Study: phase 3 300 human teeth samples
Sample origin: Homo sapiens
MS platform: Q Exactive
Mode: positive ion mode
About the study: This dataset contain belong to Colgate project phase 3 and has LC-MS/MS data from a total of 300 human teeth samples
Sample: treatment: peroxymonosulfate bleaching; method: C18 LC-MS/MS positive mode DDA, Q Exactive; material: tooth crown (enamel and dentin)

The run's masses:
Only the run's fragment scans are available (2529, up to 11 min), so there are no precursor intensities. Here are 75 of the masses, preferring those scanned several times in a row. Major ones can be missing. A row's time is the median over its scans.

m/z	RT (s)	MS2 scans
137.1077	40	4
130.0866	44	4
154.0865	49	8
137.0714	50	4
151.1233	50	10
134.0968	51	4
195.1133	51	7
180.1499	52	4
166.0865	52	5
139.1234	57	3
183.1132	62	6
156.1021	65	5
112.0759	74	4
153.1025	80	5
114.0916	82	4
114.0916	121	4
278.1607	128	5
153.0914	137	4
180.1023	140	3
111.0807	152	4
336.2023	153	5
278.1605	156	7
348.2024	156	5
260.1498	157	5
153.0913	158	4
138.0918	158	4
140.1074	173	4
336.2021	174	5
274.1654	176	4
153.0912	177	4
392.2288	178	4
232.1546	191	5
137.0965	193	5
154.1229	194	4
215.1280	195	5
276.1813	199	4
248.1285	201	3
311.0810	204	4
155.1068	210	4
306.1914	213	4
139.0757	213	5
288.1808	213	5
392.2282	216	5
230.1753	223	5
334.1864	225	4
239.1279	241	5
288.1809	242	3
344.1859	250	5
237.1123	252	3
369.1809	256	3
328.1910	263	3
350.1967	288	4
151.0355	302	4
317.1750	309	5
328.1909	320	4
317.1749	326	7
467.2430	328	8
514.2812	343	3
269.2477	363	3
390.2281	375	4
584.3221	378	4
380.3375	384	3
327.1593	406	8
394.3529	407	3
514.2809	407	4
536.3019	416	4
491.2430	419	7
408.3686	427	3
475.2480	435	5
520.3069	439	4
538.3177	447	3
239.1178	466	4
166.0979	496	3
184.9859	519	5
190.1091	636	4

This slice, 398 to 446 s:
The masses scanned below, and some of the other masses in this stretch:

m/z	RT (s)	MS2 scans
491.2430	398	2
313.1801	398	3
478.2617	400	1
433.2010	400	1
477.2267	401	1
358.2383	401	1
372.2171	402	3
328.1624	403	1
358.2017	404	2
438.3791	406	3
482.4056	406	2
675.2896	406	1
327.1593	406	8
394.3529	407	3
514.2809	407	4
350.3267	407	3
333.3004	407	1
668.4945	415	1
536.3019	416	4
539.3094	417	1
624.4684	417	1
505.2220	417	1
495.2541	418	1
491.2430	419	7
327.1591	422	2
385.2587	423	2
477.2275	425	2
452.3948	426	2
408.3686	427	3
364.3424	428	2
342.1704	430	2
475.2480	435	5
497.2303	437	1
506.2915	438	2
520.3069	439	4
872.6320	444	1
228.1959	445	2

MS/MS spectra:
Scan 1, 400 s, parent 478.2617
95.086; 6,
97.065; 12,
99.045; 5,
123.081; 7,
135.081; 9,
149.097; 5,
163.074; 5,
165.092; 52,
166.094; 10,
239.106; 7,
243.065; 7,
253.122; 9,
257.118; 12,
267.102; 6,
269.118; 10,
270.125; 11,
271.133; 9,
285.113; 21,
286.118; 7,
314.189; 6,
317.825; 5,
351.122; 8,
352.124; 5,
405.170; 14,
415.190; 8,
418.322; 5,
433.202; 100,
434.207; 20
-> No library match. No formula scored well. Low-mass fragments fit 165.092 C10H13O2+, 149.097 C10H13O+, 135.081 C9H11O+, 99.045 C5H7O2+, 97.065 C6H9O+, 95.086 C7H11+.

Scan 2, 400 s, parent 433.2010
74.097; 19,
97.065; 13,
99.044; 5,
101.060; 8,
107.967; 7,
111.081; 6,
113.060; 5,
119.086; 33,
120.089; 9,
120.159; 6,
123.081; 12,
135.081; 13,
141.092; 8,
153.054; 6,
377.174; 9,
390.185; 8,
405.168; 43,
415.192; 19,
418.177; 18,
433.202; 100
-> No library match. Ranked ion formulas (unconfirmed): C19H33N2O7S+ 0.70. If right, neutral C19H32N2O7S, [M+H]+. If C19H33N2O7S+: fragment formulas: 415.192 C19H31N2O6S+, 405.168 C17H29N2O7S+, 377.174 C16H29N2O6S+, 153.054 C8H9O3+, 141.092 C8H13O2+, 135.081 C9H11O+, 119.086 C9H11+, 113.060 C6H9O2+, 111.081 C7H11O+, 101.060 C5H9O2+, 99.044 C5H7O2+, 97.065 C6H9O+, 74.097 C4H12N+. Losses from the precursor: H2O to 415.192.

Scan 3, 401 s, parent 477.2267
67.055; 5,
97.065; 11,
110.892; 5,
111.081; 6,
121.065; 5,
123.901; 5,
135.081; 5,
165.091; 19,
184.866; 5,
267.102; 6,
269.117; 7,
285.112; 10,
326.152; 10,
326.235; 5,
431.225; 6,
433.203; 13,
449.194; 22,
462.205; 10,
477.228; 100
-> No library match. No formula scored well. Low-mass fragments fit 135.081 C9H11O+, 121.065 C8H9O+, 111.081 C7H11O+, 97.065 C6H9O+, 67.055 C5H7+.

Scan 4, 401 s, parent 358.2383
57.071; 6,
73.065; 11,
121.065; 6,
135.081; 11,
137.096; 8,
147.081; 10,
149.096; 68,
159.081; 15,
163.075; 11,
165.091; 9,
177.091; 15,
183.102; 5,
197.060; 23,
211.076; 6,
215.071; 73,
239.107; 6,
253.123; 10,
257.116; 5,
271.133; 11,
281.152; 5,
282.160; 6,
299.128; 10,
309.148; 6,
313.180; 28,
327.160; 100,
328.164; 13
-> Best ion formula, uncertain: C22H32NO3+.
Peaks: m/z 57.071 C4H9+ | m/z 73.065 C4H9O+ | m/z 121.065 C8H9O+ | m/z 135.081 C9H11O+ | m/z 137.096 C9H13O+ | m/z 147.081 C10H11O+ | m/z 149.096 C10H13O+ | m/z 159.081 C11H11O+ (loss of C11H21NO2) | m/z 163.075 C10H11O2+ (loss of C12H21NO) | m/z 165.091 C10H13O2+ (loss of C12H19NO) | m/z 177.091 C11H13O2+ (loss of C11H19NO) | m/z 183.102 C10H15O3+ (loss of C12H17N) | m/z 215.071 C13H11O3+ (loss of C9H21N) | m/z 271.133 C17H19O3+ (loss of C5H13N) | m/z 313.180 C20H25O3+ (loss of C2H7N)

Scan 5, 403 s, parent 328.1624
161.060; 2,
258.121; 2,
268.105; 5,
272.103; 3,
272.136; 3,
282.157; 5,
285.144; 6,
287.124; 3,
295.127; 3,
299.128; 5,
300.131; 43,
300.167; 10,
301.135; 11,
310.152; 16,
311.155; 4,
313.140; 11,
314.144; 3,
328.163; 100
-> Best ion formula, uncertain: C20H23O4+. What was isolated is the M+1 isotope of that ion.

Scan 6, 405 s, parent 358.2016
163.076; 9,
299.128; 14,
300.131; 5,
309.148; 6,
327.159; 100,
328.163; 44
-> Best ion formula, uncertain: C21H28NO4+.
Peaks: m/z 163.076 C10H11O2+ (loss of C11H17NO2) | m/z 299.128 C18H19O4+ (loss of C3H9N) | m/z 309.148 C20H21O3+ | m/z 327.159 C20H23O4+ (loss of CH5N)

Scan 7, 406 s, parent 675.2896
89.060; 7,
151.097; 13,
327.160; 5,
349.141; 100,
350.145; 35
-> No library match. Ranked ion formulas (unconfirmed): C35H44N2NaO10+ 0.33. Low-mass fragments fit 89.060 C4H9O2+.

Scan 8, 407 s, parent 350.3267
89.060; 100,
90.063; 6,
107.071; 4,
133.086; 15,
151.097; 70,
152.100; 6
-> Tentatively 2-[2-(2-tridecoxyethoxy)ethoxy]ethanol, CCCCCCCCCCCCCOCCOCCOCCO or a related isomer (C19H40O4, [M+NH4]+). Class: Organooxygen compounds.
Peaks: m/z 107.071 C4H11O3+ | m/z 151.097 C6H15O4+ (loss of C13H29N)

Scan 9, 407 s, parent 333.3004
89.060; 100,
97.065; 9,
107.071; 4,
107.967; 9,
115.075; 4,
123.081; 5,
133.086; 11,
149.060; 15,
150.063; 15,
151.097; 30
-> Comes out with scan 8, and the two masses fit one molecule, C19H40O4, as [M+NH4]+ there and [M+H]+ here. Tentatively 2-[2-(2-tridecoxyethoxy)ethoxy]ethanol, CCCCCCCCCCCCCOCCOCCOCCO or a related isomer (C19H40O4, [M+H]+).
Peaks: m/z 97.065 C6H9O+ | m/z 107.071 C4H11O3+ | m/z 115.075 C6H11O2+ | m/z 151.097 C6H15O4+ (loss of C13H26)

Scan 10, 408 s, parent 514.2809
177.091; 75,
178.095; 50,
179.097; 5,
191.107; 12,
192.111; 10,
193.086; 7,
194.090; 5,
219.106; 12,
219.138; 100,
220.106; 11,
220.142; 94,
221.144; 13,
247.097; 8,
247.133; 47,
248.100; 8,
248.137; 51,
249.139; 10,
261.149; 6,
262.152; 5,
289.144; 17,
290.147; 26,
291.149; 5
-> Likely C=C(C)C(=O)OCCOCCOc1ccc(C(C)(C)c2ccc(OCCOC(=O)C(=C)C)cc2)cc1 or a close isomer (C29H36O7, [M+NH4]+). This scan alone may not settle the call.
Candidates for C29H36O7 [M+NH4]+, with the chance of each: C=C(C)C(=O)OCCOCCOc1ccc(C(C)(C)c2ccc(OCCOC(=O)C(=C)C)cc2)cc1 36% | none of these 64%
Peaks: m/z 177.091 C11H13O2+ | m/z 191.107 C12H15O2+ | m/z 193.086 C11H13O3+ | m/z 219.106 C16H13N+• | m/z 219.138 C14H19O2+ | m/z 247.097 C14H15O4+ | m/z 247.133 C15H19O3+ | m/z 261.149 C16H21O3+ | m/z 289.144 C17H21O4+

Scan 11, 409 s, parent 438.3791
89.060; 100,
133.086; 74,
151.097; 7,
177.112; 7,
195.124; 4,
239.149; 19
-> C23H52NO6+; most likely C23H48O6 as [M+NH4]+. No structure assigned. Class: Organooxygen compounds.
Candidates for C23H48O6 [M+NH4]+, with the chance of each: 2-[2-[2-[2-(2-tridecoxyethoxy)ethoxy]ethoxy]ethoxy]ethanol, CCCCCCCCCCCCCOCCOCCOCCOCCOCCO 13% | CCCCCCCCCCCC(C)OCCOCCOCCOCCOCCO (in silico) 8% | CCCCCCCC(CCCCC)OCCOCCOCCOCCOCCO 3% | none of these 76%
Peaks: m/z 151.097 C6H15O4+ | m/z 195.124 C8H19O5+ | m/z 239.149 C10H23O6+ (loss of C13H29N)

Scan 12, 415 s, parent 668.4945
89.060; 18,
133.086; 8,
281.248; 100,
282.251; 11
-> C34H70NO11+; most likely C34H66O11 as [M+NH4]+. No structure assigned.
Peaks: m/z 89.060 C4H9O2+ | m/z 133.086 C6H13O3+ | m/z 281.248 C18H33O2+

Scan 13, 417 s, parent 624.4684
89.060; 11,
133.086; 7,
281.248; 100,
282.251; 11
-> C32H66NO10+; most likely C32H62O10 as [M+NH4]+. No structure assigned. Class: Fatty Acyls.
Candidates for C32H62O10 [M+NH4]+, with the chance of each: CCCCCCC=CCCCCCCCC(=O)OCCOCCOCCOCCOCCOCCOCCOCCO (in silico) 18% | none of these 82%
Peaks: m/z 89.060 C4H9O2+ | m/z 133.086 C6H13O3+ | m/z 281.248 C18H33O2+

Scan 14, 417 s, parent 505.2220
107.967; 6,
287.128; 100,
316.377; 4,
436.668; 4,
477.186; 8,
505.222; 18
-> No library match. Ranked ion formulas (unconfirmed): C30H33O7+ 0.43.

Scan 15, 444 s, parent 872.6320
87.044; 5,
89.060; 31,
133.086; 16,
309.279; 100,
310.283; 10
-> C44H90NO15+; most likely C44H86O15 as [M+NH4]+. No structure assigned.
Candidates for C44H86O15 [M+NH4]+, with the chance of each: CCCCCCCCC=CCCCCCCCC(=O)OCCOCCOCCOCCOCCOCCOCCOCCOCCOCCOCCOCCOCCO (in silico) 20% | none of these 80%
Peaks: m/z 87.044 C4H7O2+ | m/z 89.060 C4H9O2+ | m/z 133.086 C6H13O3+ | m/z 309.279 C20H37O2+

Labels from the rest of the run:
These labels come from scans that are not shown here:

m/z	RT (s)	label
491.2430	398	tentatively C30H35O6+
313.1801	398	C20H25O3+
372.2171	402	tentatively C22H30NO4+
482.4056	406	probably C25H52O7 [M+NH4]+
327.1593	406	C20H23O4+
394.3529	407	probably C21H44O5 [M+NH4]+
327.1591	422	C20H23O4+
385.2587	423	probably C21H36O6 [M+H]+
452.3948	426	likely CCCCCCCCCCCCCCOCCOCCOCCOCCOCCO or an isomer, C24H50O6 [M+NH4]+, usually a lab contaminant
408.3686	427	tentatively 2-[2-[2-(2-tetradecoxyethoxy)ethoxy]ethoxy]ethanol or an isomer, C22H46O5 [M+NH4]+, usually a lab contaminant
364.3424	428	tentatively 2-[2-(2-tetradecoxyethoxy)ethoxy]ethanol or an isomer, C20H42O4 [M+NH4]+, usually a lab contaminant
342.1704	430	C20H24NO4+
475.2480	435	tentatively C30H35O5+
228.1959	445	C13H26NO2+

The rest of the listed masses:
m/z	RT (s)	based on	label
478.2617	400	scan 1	unassigned
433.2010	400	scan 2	unassigned
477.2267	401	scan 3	unassigned
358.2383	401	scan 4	tentatively C22H32NO3+
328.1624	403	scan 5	perhaps an isotope peak of C20H23O4+
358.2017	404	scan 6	tentatively C21H28NO4+
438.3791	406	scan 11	probably C23H48O6 [M+NH4]+
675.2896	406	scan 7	unassigned
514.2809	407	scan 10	likely C=C(C)C(=O)OCCOCCOc1ccc(C(C)(C)c2ccc(OCCOC(=O)C(=C)C)cc2)cc1 or an isomer, C29H36O7 [M+NH4]+, usually a lab contaminant
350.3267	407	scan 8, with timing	probably [M+NH4]+ of the molecule that gives 333.3004 (tentatively 2-[2-(2-tridecoxyethoxy)ethoxy]ethanol or an isomer), usually a lab contaminant
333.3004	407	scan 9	tentatively 2-[2-(2-tridecoxyethoxy)ethoxy]ethanol or an isomer, C19H40O4 [M+H]+, usually a lab contaminant
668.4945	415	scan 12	probably C34H66O11 [M+NH4]+
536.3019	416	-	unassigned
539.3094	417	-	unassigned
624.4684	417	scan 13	probably C32H62O10 [M+NH4]+
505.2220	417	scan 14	unassigned
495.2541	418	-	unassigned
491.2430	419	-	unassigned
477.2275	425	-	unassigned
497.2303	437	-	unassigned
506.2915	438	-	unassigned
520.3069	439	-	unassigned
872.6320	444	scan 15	probably C44H86O15 [M+NH4]+

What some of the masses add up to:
- At 407 s, 2 masses probably come from one molecule, tentatively 2-[2-(2-tridecoxyethoxy)ethoxy]ethanol or an isomer (C19H40O4), usually a lab contaminant: 333.3004 [M+H]+ and 350.3267 [M+NH4]+.